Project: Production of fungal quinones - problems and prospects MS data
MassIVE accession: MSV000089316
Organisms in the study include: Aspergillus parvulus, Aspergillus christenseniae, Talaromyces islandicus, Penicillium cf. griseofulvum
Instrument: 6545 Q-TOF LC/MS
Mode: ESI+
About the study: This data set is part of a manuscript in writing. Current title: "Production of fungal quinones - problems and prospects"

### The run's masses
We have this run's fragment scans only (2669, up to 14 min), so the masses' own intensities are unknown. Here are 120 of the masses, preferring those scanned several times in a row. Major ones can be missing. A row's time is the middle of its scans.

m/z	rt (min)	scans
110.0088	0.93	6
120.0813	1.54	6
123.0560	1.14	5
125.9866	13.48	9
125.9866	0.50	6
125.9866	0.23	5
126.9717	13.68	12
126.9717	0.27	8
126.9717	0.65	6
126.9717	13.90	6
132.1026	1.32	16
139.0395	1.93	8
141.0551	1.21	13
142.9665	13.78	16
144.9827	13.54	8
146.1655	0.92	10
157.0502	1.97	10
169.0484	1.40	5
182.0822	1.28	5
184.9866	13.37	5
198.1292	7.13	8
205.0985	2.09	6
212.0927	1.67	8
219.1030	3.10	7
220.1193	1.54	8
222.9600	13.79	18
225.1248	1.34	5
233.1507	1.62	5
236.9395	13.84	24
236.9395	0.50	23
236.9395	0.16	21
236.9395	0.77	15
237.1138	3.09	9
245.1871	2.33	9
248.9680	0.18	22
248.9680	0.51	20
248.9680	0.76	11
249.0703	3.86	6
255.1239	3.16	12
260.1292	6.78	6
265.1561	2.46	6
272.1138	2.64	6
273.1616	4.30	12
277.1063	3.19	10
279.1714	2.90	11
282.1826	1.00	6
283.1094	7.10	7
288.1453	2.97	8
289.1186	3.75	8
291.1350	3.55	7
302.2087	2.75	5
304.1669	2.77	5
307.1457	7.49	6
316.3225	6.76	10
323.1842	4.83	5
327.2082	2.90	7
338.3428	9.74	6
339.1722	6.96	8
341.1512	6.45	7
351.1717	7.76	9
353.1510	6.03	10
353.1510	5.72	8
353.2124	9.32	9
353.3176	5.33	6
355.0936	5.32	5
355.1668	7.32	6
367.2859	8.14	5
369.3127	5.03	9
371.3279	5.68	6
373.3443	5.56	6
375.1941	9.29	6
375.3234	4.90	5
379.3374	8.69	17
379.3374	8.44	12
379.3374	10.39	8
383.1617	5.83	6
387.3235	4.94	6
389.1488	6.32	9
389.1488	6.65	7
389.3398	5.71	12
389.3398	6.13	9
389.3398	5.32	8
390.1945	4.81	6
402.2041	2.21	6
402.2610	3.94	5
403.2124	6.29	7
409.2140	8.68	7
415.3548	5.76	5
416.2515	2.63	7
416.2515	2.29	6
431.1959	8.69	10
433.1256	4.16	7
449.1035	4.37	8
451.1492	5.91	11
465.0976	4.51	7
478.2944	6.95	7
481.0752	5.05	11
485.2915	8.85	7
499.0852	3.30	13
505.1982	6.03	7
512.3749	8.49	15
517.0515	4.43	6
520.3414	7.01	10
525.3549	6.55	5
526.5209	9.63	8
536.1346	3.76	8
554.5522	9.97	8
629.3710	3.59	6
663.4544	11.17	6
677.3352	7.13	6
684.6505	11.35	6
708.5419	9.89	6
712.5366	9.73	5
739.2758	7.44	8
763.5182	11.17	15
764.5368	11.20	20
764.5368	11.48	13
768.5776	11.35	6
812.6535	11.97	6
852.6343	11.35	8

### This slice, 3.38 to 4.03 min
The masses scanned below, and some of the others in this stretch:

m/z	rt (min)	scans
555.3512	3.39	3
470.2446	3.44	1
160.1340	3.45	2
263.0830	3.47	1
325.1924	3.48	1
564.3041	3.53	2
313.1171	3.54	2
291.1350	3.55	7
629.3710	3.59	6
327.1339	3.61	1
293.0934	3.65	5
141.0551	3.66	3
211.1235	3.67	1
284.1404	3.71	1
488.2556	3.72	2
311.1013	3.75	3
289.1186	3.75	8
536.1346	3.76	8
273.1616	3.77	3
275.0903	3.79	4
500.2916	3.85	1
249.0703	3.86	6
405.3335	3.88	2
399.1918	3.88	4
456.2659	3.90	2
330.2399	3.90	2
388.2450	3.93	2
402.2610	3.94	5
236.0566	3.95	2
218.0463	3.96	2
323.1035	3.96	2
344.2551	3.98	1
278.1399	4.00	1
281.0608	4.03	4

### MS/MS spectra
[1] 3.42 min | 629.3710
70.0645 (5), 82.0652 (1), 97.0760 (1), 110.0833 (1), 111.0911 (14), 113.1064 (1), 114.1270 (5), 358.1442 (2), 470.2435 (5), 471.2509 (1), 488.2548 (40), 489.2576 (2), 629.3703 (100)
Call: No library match. No formula scored well. Low-mass fragments fit 114.1270 C7H16N+, 111.0911 C6H11N2+, 70.0645 C4H8N+.

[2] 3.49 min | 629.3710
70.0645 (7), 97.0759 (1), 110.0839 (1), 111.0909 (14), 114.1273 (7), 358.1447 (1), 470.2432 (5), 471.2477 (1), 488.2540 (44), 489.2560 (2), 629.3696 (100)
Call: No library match. No formula scored well. Low-mass fragments fit 114.1273 C7H16N+, 111.0909 C6H11N2+, 70.0645 C4H8N+.

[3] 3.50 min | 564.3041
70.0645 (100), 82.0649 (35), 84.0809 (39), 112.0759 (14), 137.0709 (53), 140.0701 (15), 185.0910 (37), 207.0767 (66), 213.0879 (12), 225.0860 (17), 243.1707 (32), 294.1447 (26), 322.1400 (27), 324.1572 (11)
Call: [M+H]+ of C27H41N5O8; a weak lead is CCC(C)C1NC(=O)C2CCCCN2C(=O)C2CCCN2C(=O)CC(C(=O)O)NC(=O)C2CC(CCN2)OC1=O or something close to it.
Assigned peaks: 322.1400 = C15H20N3O5+; 294.1447 = C14H20N3O4+; 243.1707 = C12H23N2O3+; 225.0860 = C10H13N2O4+; 213.0879 = C9H13N2O4+; 207.0767 = C10H11N2O3+; 185.0910 = C8H13N2O3+; 140.0701 = C7H10NO2+; 137.0709 = C7H9N2O+; 112.0759 = C6H10NO+; 84.0809 = C5H10N+; 82.0649 = C5H8N+; 70.0645 = C4H8N+
Chance of each structure for C27H41N5O8 [M+H]+: 23% CCC(C)C1NC(=O)C2CCCCN2C(=O)C2CCCN2C(=O)CC(C(=O)O)NC(=O)C2CC(CCN2)OC1=O; 77% other

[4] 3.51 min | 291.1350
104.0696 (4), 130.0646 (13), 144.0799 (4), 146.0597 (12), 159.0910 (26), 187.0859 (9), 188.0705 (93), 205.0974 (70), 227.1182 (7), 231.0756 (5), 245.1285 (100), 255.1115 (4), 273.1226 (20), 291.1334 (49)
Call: Likely formula C15H18N2O4 ([M+H]+, ion C15H19N2O4+).
Assigned peaks: 291.1334 = C15H19N2O4+ precursor; 273.1226 = C15H17N2O3+ (H2O lost); 255.1115 = C15H15N2O2+ (2 H2O lost); 245.1285 = C14H17N2O2+ (CH2O2 lost); 231.0756 = C12H11N2O3+ (C3H8O lost); 227.1182 = C14H15N2O+ (CH2O2 + H2O lost); 205.0974 = C11H13N2O2+ (C4H6O2 lost); 188.0705 = C11H10NO2+; 187.0859 = C11H11N2O+; 159.0910 = C10H11N2+; 146.0597 = C9H8NO+; 130.0646 = C9H8N+; 104.0696 = C4H10NO2+
Chance of each structure for C15H18N2O4 [M+H]+: 8% 3-hydroxybutyroyl tryptophan, CC(O)CC(=O)NC(Cc1c[nH]c2ccccc12)C(=O)O (in silico); 5% 2-(2-hydroxybutanoylamino)-3-(1H-indol-3-yl)propanoic acid, CCC(O)C(=O)NC(Cc1c[nH]c2ccccc12)C(=O)O (in silico); 3% CCC(O)CC(=O)NC(Cc1c[nH]c2c1=CC=C=2)C(=O)O (in silico); 84% other

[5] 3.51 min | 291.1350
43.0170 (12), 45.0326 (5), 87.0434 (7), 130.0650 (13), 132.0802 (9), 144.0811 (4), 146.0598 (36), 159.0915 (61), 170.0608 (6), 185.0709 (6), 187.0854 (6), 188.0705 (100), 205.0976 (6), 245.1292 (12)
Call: Likely formula C15H18N2O4 ([M+H]+, ion C15H19N2O4+).
Assigned peaks: 245.1292 = C14H17N2O2+ (CH2O2 lost); 205.0976 = C11H13N2O2+ (C4H6O2 lost); 188.0705 = C11H10NO2+; 187.0854 = C11H11N2O+; 185.0709 = C11H9N2O+; 170.0608 = C11H8NO+; 159.0915 = C10H11N2+; 146.0598 = C9H8NO+; 144.0811 = C10H10N+; 132.0802 = C9H10N+; 130.0650 = C9H8N+; 87.0434 = C4H7O2+; 45.0326 = C2H5O+; 43.0170 = C2H3O+
Chance of each structure for C15H18N2O4 [M+H]+: 17% 3-hydroxybutyroyl tryptophan, CC(O)CC(=O)NC(Cc1c[nH]c2ccccc12)C(=O)O (in silico); 83% other

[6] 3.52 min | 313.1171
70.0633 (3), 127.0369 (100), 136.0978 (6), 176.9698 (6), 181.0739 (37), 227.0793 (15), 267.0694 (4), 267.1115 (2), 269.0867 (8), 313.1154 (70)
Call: Comes out with scan 4, and together they fit one molecule, C15H18N2O4, as [M+H]+ there and [M+Na]+ here. That would make the ion C15H18N2NaO4+.
Assigned peaks: 313.1154 = C15H18N2NaO4+ precursor; 227.0793 = C11H12N2NaO2+ (C4H6O2 lost); 181.0739 = C10H10N2Na+; 127.0369 = C4H8NaO3+
Chance of each structure for C15H18N2O4 [M+Na]+: 20% 3-hydroxybutyroyl tryptophan, CC(O)CC(=O)NC(Cc1c[nH]c2ccccc12)C(=O)O (in silico); 80% other

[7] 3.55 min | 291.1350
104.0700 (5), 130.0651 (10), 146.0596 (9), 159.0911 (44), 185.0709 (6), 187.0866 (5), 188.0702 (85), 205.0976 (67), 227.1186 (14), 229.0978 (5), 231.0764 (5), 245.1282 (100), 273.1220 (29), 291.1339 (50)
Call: Likely formula C15H18N2O4 ([M+H]+, ion C15H19N2O4+). Class: Carboxylic acids and derivatives.
Assigned peaks: 291.1339 = C15H19N2O4+ precursor; 273.1220 = C15H17N2O3+ (H2O lost); 245.1282 = C14H17N2O2+ (CH2O2 lost); 231.0764 = C12H11N2O3+ (C3H8O lost); 229.0978 = C13H13N2O2+ (C2H6O2 lost); 227.1186 = C14H15N2O+ (CH2O2 + H2O lost); 205.0976 = C11H13N2O2+ (C4H6O2 lost); 188.0702 = C11H10NO2+; 187.0866 = C11H11N2O+; 185.0709 = C11H9N2O+; 159.0911 = C10H11N2+; 146.0596 = C9H8NO+; 130.0651 = C9H8N+; 104.0700 = C4H10NO2+
Chance of each structure for C15H18N2O4 [M+H]+: 8% 3-hydroxybutyroyl tryptophan, CC(O)CC(=O)NC(Cc1c[nH]c2ccccc12)C(=O)O (in silico); 5% 2-(2-hydroxybutanoylamino)-3-(1H-indol-3-yl)propanoic acid, CCC(O)C(=O)NC(Cc1c[nH]c2ccccc12)C(=O)O (in silico); 3% CCC(O)CC(=O)NC(Cc1c[nH]c2c1=CC=C=2)C(=O)O (in silico); 84% other

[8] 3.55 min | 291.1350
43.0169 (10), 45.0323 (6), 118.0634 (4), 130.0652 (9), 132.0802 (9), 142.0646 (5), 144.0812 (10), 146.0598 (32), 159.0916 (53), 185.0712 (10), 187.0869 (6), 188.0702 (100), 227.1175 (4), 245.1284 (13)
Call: Likely formula C15H18N2O4 ([M+H]+, ion C15H19N2O4+).
Assigned peaks: 245.1284 = C14H17N2O2+ (CH2O2 lost); 227.1175 = C14H15N2O+ (CH2O2 + H2O lost); 188.0702 = C11H10NO2+; 187.0869 = C11H11N2O+; 185.0712 = C11H9N2O+; 159.0916 = C10H11N2+; 146.0598 = C9H8NO+; 144.0812 = C10H10N+; 142.0646 = C10H8N+; 132.0802 = C9H10N+; 130.0652 = C9H8N+; 45.0323 = C2H5O+; 43.0169 = C2H3O+
Chance of each structure for C15H18N2O4 [M+H]+: 17% 3-hydroxybutyroyl tryptophan, CC(O)CC(=O)NC(Cc1c[nH]c2ccccc12)C(=O)O (in silico); 83% other

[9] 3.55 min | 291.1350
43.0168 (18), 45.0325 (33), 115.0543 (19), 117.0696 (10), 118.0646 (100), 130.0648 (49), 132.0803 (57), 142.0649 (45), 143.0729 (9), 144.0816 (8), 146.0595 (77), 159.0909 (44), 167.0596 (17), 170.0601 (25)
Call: Likely formula C15H18N2O4 ([M+H]+, ion C15H19N2O4+).
Assigned peaks: 170.0601 = C11H8NO+; 159.0909 = C10H11N2+; 146.0595 = C9H8NO+; 144.0816 = C10H10N+; 142.0649 = C10H8N+; 132.0803 = C9H10N+; 130.0648 = C9H8N+; 118.0646 = C8H8N+; 117.0696 = C9H9+; 115.0543 = C9H7+; 45.0325 = C2H5O+; 43.0168 = C2H3O+
Chance of each structure for C15H18N2O4 [M+H]+: 7% 3-hydroxybutyroyl tryptophan, CC(O)CC(=O)NC(Cc1c[nH]c2ccccc12)C(=O)O (in silico); 4% CC(C)OC(=O)NC(Cc1c[nH]c2ccccc12)C(=O)O; 89% other

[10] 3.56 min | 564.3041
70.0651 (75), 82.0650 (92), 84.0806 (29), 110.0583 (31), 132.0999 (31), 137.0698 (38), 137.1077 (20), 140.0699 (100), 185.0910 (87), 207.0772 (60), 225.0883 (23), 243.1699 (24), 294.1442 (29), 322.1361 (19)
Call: Likely formula C27H41N5O8 ([M+H]+, ion C27H42N5O8+). A better scan would help confirm this.
Assigned peaks: 322.1361 = C10H20N5O7+; 294.1442 = C14H20N3O4+; 243.1699 = C12H23N2O3+; 225.0883 = C13H11N3O+•; 207.0772 = C10H11N2O3+; 185.0910 = C8H13N2O3+; 140.0699 = C7H10NO2+; 137.1077 = C8H13N2+; 137.0698 = C7H9N2O+; 110.0583 = C4H6N4+•; 84.0806 = C5H10N+; 82.0650 = C5H8N+; 70.0651 = C4H8N+
Chance of each structure for C27H41N5O8 [M+H]+: 19% CCC(C)C1NC(=O)C2CCCCN2C(=O)C2CCCN2C(=O)CC(C(=O)O)NC(=O)C2CC(CCN2)OC1=O; 81% other

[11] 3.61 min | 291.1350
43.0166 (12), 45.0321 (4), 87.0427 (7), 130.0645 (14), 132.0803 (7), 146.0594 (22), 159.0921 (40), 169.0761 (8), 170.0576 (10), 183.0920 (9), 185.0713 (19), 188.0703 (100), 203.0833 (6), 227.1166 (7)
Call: Level 3: related to the [M+H]+ ion of 3-hydroxypentanoyl tryptophan, CCC(O)CC(=O)NC(Cc1c[nH]c2ccccc12)C(=O)O, with -CH2 (-14.0157 Da). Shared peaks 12, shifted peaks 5. That gives C15H18N2O4 ([M+H]+). The scaffold is a hypothesis.
Assigned peaks: 227.1166 = C14H15N2O+ (CH2O2 + H2O lost); 188.0703 = C11H10NO2+; 185.0713 = C11H9N2O+; 183.0920 = C12H11N2+; 169.0761 = C11H9N2+; 159.0921 = C10H11N2+; 146.0594 = C9H8NO+; 132.0803 = C9H10N+; 130.0645 = C9H8N+; 87.0427 = C4H7O2+

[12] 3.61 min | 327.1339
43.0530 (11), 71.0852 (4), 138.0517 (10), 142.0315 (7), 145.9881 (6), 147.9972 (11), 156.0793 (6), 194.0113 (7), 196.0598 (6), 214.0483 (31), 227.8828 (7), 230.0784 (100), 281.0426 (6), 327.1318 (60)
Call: Likely formula C16H20N2O4 ([M+Na]+, ion C16H20N2NaO4+). A better scan would help confirm this.
Assigned peaks: 327.1318 = C16H20N2NaO4+ precursor; 230.0784 = C11H13NNaO3+ (C5H7NO lost); 196.0598 = C9H10NO4+; 156.0793 = C11H10N+; 138.0517 = C5H9NNaO2+; 71.0852 = C5H11+
Chance of each structure for C16H20N2O4 [M+Na]+: 7% CC(=O)NC(Cc1ccccc1)C(=O)N1CCCC1C(=O)O; 6% CC(NC(=O)Cc1ccccc1)C(=O)N1CCCC1C(=O)O (in silico); 87% other

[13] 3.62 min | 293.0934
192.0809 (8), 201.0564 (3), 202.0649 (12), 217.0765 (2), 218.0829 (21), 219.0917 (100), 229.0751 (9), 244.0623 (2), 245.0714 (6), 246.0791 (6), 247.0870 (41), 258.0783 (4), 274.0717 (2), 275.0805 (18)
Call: Likely formula C17H12N2O3 ([M+H]+, ion C17H13N2O3+).
Assigned peaks: 275.0805 = C17H11N2O2+ (H2O lost); 247.0870 = C16H11N2O+ (CH2O2 lost); 245.0714 = C16H9N2O+ (CH4O2 lost); 229.0751 = C16H9N2+ (CH2O2 + H2O lost); 219.0917 = C15H11N2+ (C2H2O3 lost); 218.0829 = C15H10N2+•; 202.0649 = C15H8N+ (C2H5NO3 lost); 192.0809 = C14H10N+

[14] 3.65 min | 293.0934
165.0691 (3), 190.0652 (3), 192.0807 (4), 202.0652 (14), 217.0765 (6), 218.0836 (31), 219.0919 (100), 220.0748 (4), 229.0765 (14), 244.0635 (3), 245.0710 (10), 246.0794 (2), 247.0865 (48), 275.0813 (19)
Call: Likely formula C17H12N2O3 ([M+H]+, ion C17H13N2O3+).
Assigned peaks: 275.0813 = C17H11N2O2+ (H2O lost); 247.0865 = C16H11N2O+ (CH2O2 lost); 245.0710 = C16H9N2O+ (CH4O2 lost); 229.0765 = C16H9N2+ (CH2O2 + H2O lost); 219.0919 = C15H11N2+ (C2H2O3 lost); 218.0836 = C15H10N2+•; 217.0765 = C15H9N2+ (C2H4O3 lost); 202.0652 = C15H8N+ (C2H5NO3 lost); 192.0807 = C14H10N+

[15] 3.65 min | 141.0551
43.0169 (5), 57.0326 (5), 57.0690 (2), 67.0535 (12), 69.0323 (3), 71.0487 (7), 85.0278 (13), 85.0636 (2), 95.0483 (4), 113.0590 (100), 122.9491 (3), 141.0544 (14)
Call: Likely formula C7H8O3 ([M+H]+, ion C7H9O3+).
Assigned peaks: 141.0544 = C7H9O3+ precursor; 113.0590 = C6H9O2+ (CO lost); 85.0278 = C4H5O2+ (C3H4O lost); 71.0487 = C4H7O+ (C3H2O2 lost); 67.0535 = C5H7+ (C2H2O3 lost); 57.0326 = C3H5O+ (C4H4O2 lost); 43.0169 = C2H3O+ (C5H6O2 lost)

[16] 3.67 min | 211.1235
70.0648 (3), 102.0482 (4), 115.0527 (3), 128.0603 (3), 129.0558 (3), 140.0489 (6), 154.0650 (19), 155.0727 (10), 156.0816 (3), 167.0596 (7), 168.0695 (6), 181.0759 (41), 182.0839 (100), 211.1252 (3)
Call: [M+H]+ of C14H14N2; best candidate, uncertain: 1-propyl-9H-pyrido[3,4-b]indole, CCCc1nccc2c1[nH]c1ccccc12.
Assigned peaks: 182.0839 = C12H10N2+•; 181.0759 = C12H9N2+ (C2H6 lost); 167.0596 = C11H7N2+ (C3H8 lost); 154.0650 = C11H8N+ (C3H7N lost); 140.0489 = C10H6N+ (C4H9N lost)
Chance of each structure for C14H14N2 [M+H]+: 64% 1-propyl-9H-pyrido[3,4-b]indole, CCCc1nccc2c1[nH]c1ccccc12; 36% other

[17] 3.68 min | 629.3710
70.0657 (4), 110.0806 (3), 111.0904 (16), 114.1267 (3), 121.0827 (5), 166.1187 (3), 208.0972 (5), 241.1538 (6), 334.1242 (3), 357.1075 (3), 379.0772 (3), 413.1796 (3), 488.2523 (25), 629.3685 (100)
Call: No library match. No formula scored well. Low-mass fragments fit 114.1267 C7H16N+, 70.0657 C4H8N+.

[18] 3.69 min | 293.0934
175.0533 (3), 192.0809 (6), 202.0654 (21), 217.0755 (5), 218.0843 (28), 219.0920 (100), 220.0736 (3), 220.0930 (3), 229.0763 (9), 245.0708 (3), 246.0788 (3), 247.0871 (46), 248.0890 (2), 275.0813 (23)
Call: Likely formula C17H12N2O3 ([M+H]+, ion C17H13N2O3+).
Assigned peaks: 275.0813 = C17H11N2O2+ (H2O lost); 247.0871 = C16H11N2O+ (CH2O2 lost); 229.0763 = C16H9N2+ (CH2O2 + H2O lost); 219.0920 = C15H11N2+ (C2H2O3 lost); 218.0843 = C15H10N2+•; 217.0755 = C15H9N2+ (C2H4O3 lost); 202.0654 = C15H8N+ (C2H5NO3 lost); 192.0809 = C14H10N+

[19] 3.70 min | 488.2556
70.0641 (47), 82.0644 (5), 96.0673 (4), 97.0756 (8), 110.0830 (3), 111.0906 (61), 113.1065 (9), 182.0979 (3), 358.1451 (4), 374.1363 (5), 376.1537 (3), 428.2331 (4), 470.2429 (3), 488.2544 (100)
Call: Ion formula probably C29H34N3O4+.
Assigned peaks: 488.2544 = C29H34N3O4+ precursor; 470.2429 = C29H32N3O3+ (H2O lost); 428.2331 = C27H30N3O2+ (C2H4O2 lost); 376.1537 = C23H22NO4+; 374.1363 = C23H20NO4+; 113.1065 = C6H13N2+; 111.0906 = C6H11N2+; 97.0756 = C5H9N2+; 82.0644 = C5H8N+; 70.0641 = C4H8N+

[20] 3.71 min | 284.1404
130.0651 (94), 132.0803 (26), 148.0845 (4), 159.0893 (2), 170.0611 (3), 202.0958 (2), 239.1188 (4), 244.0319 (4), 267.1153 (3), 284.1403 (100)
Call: Level 2: cyclo(L-Trp-L-Pro) | C16H17N3O2 | [M+H]+ | O=C1NC(Cc2c[nH]c3ccccc23)C(=O)N2CCCC12 Stereochemistry is not determined.
Assigned peaks: 284.1403 = C16H18N3O2+ precursor; 239.1188 = C15H15N2O+ (CH3NO lost); 132.0803 = C9H10N+ (*Cc1c[nH]c2ccccc12); 130.0651 = C9H8N+ indolylmethyl (quinolinium)

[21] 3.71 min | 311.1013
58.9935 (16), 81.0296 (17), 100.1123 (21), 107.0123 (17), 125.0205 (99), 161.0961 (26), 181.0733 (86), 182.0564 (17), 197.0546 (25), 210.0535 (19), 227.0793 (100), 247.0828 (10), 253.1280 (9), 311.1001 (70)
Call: Likely formula C15H16N2O4 ([M+Na]+, ion C15H16N2NaO4+).
Assigned peaks: 311.1001 = C15H16N2NaO4+ precursor; 247.0828 = C14H12N2NaO+ (CH2O2 + H2O lost); 227.0793 = C11H12N2NaO2+ (C4H4O2 lost); 197.0546 = C8H9N2O4+; 182.0564 = C10H9NNaO+; 181.0733 = C10H10N2Na+; 161.0961 = C11H13O+; 125.0205 = C4H6NaO3+
Chance of each structure for C15H16N2O4 [M+Na]+: 50% 3-(1H-indol-3-yl)-2-(3-oxobutanoylamino)propanoic acid, CC(=O)CC(=O)NC(Cc1c[nH]c2ccccc12)C(=O)O; 19% 3-(1H-indol-3-yl)-2-(4-oxobutanoylamino)propanoic acid, O=CCCC(=O)NC(Cc1c[nH]c2ccccc12)C(=O)O; 31% other

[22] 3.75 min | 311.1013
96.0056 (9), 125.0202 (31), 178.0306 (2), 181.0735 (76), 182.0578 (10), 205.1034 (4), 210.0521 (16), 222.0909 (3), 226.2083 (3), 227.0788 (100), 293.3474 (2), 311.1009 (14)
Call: Likely formula C15H16N2O4 ([M+Na]+, ion C15H16N2NaO4+).
Assigned peaks: 311.1009 = C15H16N2NaO4+ precursor; 227.0788 = C11H12N2NaO2+ (C4H4O2 lost); 210.0521 = C11H9NNaO2+; 182.0578 = C10H9NNaO+; 181.0735 = C10H10N2Na+; 125.0202 = C4H6NaO3+; 96.0056 = C2H3NNaO2+
Chance of each structure for C15H16N2O4 [M+Na]+: 50% 3-(1H-indol-3-yl)-2-(3-oxobutanoylamino)propanoic acid, CC(=O)CC(=O)NC(Cc1c[nH]c2ccccc12)C(=O)O; 19% 3-(1H-indol-3-yl)-2-(4-oxobutanoylamino)propanoic acid, O=CCCC(=O)NC(Cc1c[nH]c2ccccc12)C(=O)O; 31% other

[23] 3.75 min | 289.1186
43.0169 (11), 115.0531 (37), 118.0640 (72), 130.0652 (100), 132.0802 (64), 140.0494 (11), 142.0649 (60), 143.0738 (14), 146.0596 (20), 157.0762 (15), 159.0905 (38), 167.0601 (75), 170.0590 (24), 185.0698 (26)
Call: Appears at about the same time as scan 21, and together they fit one molecule, C15H16N2O4, as [M+Na]+ there and [M+H]+ here. [M+H]+ of C15H16N2O4, probably 3-(1H-indol-3-yl)-2-(3-oxobutanoylamino)propanoic acid, CC(=O)CC(=O)NC(Cc1c[nH]c2ccccc12)C(=O)O. Class: Carboxylic acids and derivatives.
Assigned peaks: 185.0698 = C11H9N2O+; 170.0590 = C11H8NO+; 167.0601 = C11H7N2+; 159.0905 = C10H11N2+ tryptophan immonium; 157.0762 = C10H9N2+; 146.0596 = C9H8NO+; 142.0649 = C10H8N+; 140.0494 = C10H6N+; 132.0802 = C9H10N+ (*Cc1c[nH]c2ccccc12); 130.0652 = C9H8N+ indolylmethyl (quinolinium); 118.0640 = C8H8N+ (*c1c[nH]c2ccccc12); 115.0531 = C9H7+; 43.0169 = C2H3O+
Chance of each structure for C15H16N2O4 [M+H]+: 73% 3-(1H-indol-3-yl)-2-(3-oxobutanoylamino)propanoic acid, CC(=O)CC(=O)NC(Cc1c[nH]c2ccccc12)C(=O)O; 27% other

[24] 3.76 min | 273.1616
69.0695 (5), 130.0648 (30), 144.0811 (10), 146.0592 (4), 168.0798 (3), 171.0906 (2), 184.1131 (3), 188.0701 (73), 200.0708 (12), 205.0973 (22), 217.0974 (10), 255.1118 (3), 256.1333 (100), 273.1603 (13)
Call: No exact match. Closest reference: *NC(Cc1c[nH]c2ccccc12)C(=O)O with * = one 8:1 alkyl chain ([M+H]+ 315.2067), shifted by -42.0470 (-C3H6). 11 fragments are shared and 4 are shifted. Ion C16H21N2O2+, neutral C16H20N2O2. Treat the relationship as a lead only.
Assigned peaks: 273.1603 = C16H21N2O2+ precursor; 256.1333 = C16H18NO2+ (NH3 lost); 205.0973 = C11H13N2O2+ (C5H8 lost); 200.0708 = C12H10NO2+ (C4H11N lost); 188.0701 = C11H10NO2+ (C5H11N lost); 168.0798 = C12H10N+; 146.0592 = C9H8NO+; 144.0811 = C10H10N+; 130.0648 = C9H8N+; 69.0695 = C5H9+

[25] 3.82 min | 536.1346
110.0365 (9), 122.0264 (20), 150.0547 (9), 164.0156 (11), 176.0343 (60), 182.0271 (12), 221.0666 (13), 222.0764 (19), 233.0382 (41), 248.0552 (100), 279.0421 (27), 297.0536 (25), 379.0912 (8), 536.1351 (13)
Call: Likely formula C23H25N3O10S ([M+H]+, ion C23H26N3O10S+). A better scan would help confirm this.
Assigned peaks: 536.1351 = C23H26N3O10S+ precursor; 379.0912 = C20H15N2O6+; 222.0764 = C11H12NO4+; 221.0666 = C8H13O7+; 182.0271 = C8H8NO2S+; 176.0343 = C9H6NO3+; 164.0156 = C8H6NOS+; 150.0547 = C8H8NO2+; 122.0264 = C3H8NO2S+

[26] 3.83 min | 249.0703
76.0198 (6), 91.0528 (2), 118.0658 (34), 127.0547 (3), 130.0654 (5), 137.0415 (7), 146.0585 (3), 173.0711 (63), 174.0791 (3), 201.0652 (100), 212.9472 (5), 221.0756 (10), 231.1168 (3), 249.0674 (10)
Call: Likely formula C12H12N2O2S ([M+H]+, ion C12H13N2O2S+).
Assigned peaks: 249.0674 = C12H13N2O2S+ precursor; 201.0652 = C11H9N2O2+ (CH4S lost); 173.0711 = C10H9N2O+ (C2H4OS lost); 137.0415 = C8H9S+; 130.0654 = C9H8N+; 118.0658 = C8H8N+
Chance of each structure for C12H12N2O2S [M+H]+: 16% CSC1NC(=O)C(=Cc2ccccc2)NC1=O (in silico); 84% other

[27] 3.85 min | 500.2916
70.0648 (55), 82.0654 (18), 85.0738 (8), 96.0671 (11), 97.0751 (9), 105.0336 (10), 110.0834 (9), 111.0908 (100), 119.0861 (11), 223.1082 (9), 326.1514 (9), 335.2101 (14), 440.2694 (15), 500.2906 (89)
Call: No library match. No formula scored well. Low-mass fragments fit 119.0861 C9H11+, 111.0908 C6H11N2+, 82.0654 C5H8N+, 70.0648 C4H8N+.

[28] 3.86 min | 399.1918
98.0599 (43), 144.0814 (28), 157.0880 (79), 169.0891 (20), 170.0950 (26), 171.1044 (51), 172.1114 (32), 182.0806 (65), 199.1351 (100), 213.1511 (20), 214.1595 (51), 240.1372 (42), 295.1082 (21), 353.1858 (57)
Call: Likely formula C22H26N2O5 ([M+H]+, ion C22H27N2O5+).
Assigned peaks: 353.1858 = C21H25N2O3+ (CH2O2 lost); 295.1082 = C17H15N2O3+; 240.1372 = C16H18NO+; 214.1595 = C15H20N+; 213.1511 = C15H19N+•; 199.1351 = C14H17N+•; 182.0806 = C9H12NO3+; 172.1114 = C12H14N+; 171.1044 = C12H13N+•; 170.0950 = C12H12N+; 169.0891 = C12H11N+•; 157.0880 = C11H11N+•; 144.0814 = C10H10N+; 98.0599 = C5H8NO+

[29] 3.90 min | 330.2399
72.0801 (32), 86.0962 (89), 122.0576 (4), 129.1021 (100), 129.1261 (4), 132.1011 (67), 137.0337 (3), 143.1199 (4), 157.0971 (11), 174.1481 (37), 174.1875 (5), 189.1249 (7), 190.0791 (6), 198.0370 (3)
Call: Likely formula C16H31N3O4 ([M+H]+, ion C16H32N3O4+).
Assigned peaks: 174.1481 = C9H20NO2+; 157.0971 = C7H13N2O2+; 132.1011 = C6H14NO2+; 129.1021 = C6H13N2O+; 86.0962 = C5H12N+; 72.0801 = C4H10N+

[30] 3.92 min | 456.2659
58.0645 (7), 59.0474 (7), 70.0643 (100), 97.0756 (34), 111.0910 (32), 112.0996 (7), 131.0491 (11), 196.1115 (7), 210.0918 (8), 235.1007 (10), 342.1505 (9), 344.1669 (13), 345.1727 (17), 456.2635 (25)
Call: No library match. No formula scored well. Low-mass fragments fit 111.0910 C6H11N2+, 97.0756 C5H9N2+, 70.0643 C4H8N+, 58.0645 C3H8N+.

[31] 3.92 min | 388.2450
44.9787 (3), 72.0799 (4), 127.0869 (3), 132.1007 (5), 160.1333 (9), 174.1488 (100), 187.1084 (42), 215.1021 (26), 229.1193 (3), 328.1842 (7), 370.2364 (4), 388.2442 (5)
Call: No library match. Ranked ion formulas (unconfirmed): C18H34N3O6+ 0.31. Low-mass fragments fit 160.1333 C8H18NO2+.

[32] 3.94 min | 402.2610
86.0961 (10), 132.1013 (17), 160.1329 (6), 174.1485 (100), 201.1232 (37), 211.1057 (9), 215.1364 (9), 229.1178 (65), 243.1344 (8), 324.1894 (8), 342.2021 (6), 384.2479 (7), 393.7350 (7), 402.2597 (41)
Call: Likely formula C19H35N3O6 ([M+H]+, ion C19H36N3O6+).
Assigned peaks: 402.2597 = C19H36N3O6+ precursor; 384.2479 = C19H34N3O5+ (H2O lost); 342.2021 = C16H28N3O5+ (C3H8O lost); 324.1894 = C16H26N3O4+; 243.1344 = C11H19N2O4+; 229.1178 = C10H17N2O4+; 201.1232 = C9H17N2O3+; 174.1485 = C9H20NO2+; 160.1329 = C8H18NO2+; 132.1013 = C6H14NO2+; 86.0961 = C5H12N+

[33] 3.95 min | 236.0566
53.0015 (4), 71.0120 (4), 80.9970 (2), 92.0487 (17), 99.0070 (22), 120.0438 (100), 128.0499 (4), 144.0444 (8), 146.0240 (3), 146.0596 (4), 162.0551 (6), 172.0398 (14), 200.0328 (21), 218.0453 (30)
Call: [M+H]+ of C11H9NO5; best candidate, uncertain: 2-[[(E)-3-carboxyprop-2-enoyl]amino]benzoic acid, O=C(O)C=CC(=O)Nc1ccccc1C(=O)O.
Assigned peaks: 218.0453 = C11H8NO4+ (H2O lost); 200.0328 = C11H6NO3+ (2 H2O lost); 172.0398 = C10H6NO2+ (CH2O2 + H2O lost); 162.0551 = C9H8NO2+ (C2H2O3 lost); 146.0596 = C9H8NO+ (C2H2O4 lost); 144.0444 = C9H6NO+ (C2H4O4 lost); 120.0438 = C7H6NO+; 99.0070 = C4H3O3+; 92.0487 = C6H6N+
Chance of each structure for C11H9NO5 [M+H]+: 68% 2-[[(E)-3-carboxyprop-2-enoyl]amino]benzoic acid, O=C(O)C=CC(=O)Nc1ccccc1C(=O)O; 32% other

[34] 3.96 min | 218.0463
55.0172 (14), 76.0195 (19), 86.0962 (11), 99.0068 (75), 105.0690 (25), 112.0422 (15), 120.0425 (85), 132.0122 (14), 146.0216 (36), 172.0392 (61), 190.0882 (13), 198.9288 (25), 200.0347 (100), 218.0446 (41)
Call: Elutes with scan 33, and the two masses fit one molecule, C11H9NO5, as [M+H]+ there and [M+H-H2O]+ here. That would make the ion C11H8NO4+.

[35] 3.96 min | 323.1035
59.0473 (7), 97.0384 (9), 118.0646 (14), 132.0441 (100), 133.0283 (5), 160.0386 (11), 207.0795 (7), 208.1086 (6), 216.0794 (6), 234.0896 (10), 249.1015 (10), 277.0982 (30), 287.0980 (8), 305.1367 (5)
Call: Likely formula C18H14N2O4 ([M+H]+, ion C18H15N2O4+). A better scan would help confirm this.
Assigned peaks: 277.0982 = C17H13N2O2+ (CH2O2 lost); 249.1015 = C16H13N2O+ (C2H2O3 lost); 234.0896 = C16H12NO+ (C2H3NO3 lost); 216.0794 = C16H10N+; 207.0795 = C15H11O+; 160.0386 = C9H6NO2+; 133.0283 = C8H5O2+; 132.0441 = C8H6NO+; 118.0646 = C8H8N+; 97.0384 = C4H5N2O+

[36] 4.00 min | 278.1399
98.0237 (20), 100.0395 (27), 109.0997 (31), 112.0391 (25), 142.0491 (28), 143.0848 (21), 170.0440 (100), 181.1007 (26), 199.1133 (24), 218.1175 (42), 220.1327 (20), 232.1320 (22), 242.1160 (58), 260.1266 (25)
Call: Likely formula C15H19NO4 ([M+H]+, ion C15H20NO4+).
Assigned peaks: 260.1266 = C15H18NO3+ (H2O lost); 242.1160 = C15H16NO2+ (2 H2O lost); 232.1320 = C14H18NO2+ (CH2O2 lost); 220.1327 = C13H18NO2+ (C2H2O2 lost); 218.1175 = C13H16NO2+ (C2H4O2 lost); 181.1007 = C14H13+; 170.0440 = C7H8NO4+; 143.0848 = C11H11+; 142.0491 = C6H8NO3+; 112.0391 = C5H6NO2+; 100.0395 = C4H6NO2+; 98.0237 = C4H4NO2+

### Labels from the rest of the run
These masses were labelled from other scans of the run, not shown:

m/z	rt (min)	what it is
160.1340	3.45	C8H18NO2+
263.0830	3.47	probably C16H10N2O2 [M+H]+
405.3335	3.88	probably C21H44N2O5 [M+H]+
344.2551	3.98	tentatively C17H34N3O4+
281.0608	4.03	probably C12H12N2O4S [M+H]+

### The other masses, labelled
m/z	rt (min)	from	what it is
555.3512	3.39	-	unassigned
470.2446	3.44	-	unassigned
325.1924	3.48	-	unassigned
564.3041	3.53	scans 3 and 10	tentatively CCC(C)C1NC(=O)C2CCCCN2C(=O)C2CCCN2C(=O)CC(C(=O)O)NC(=O)C2CC(CCN2)OC1=O or an isomer, C27H41N5O8 [M+H]+
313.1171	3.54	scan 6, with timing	probably [M+Na]+ of the molecule that gives 291.1350 (C15H18N2O4)
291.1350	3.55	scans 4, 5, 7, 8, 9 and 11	probably C15H18N2O4 [M+H]+
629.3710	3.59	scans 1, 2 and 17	unassigned
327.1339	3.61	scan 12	probably C16H20N2O4 [M+Na]+
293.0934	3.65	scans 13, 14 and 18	probably C17H12N2O3 [M+H]+
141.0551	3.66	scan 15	probably C7H8O3 [M+H]+
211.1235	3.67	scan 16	tentatively 1-propyl-9H-pyrido[3,4-b]indole, C14H14N2 [M+H]+
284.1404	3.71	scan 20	putatively cyclo(L-Trp-L-Pro), C16H17N3O2 [M+H]+
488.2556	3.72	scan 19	tentatively C29H34N3O4+
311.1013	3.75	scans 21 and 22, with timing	probably [M+Na]+ of the molecule that gives 289.1186 (C15H16N2O4)
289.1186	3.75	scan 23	likely 3-(1H-indol-3-yl)-2-(3-oxobutanoylamino)propanoic acid, C15H16N2O4 [M+H]+
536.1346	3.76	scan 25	probably C23H25N3O10S [M+H]+
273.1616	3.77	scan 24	probably C16H20N2O2 [M+H]+
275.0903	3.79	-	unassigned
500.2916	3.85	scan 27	unassigned
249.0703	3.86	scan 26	probably C12H12N2O2S [M+H]+
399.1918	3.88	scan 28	probably C22H26N2O5 [M+H]+
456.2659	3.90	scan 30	unassigned
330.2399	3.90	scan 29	probably C16H31N3O4 [M+H]+
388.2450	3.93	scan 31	unassigned
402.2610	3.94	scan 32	probably C19H35N3O6 [M+H]+
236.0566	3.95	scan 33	tentatively 2-[[(E)-3-carboxyprop-2-enoyl]amino]benzoic acid, C11H9NO5 [M+H]+
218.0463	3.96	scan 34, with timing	probably [M+H-H2O]+ of the molecule that gives 236.0566 (C11H9NO5)
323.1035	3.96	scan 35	probably C18H14N2O4 [M+H]+
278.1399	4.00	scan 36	probably C15H19NO4 [M+H]+

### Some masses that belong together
- At 3.55 min, 2 masses probably come from one molecule, C15H18N2O4: 291.1350 [M+H]+ and 313.1171 [M+Na]+.
- At 3.75 min, 2 masses probably come from one molecule, likely 3-(1H-indol-3-yl)-2-(3-oxobutanoylamino)propanoic acid (C15H16N2O4): 289.1186 [M+H]+ and 311.1013 [M+Na]+.
- At 3.95 min, 2 masses probably come from one molecule, tentatively 2-[[(E)-3-carboxyprop-2-enoyl]amino]benzoic acid (C11H9NO5): 236.0566 [M+H]+ and 218.0463 [M+H-H2O]+.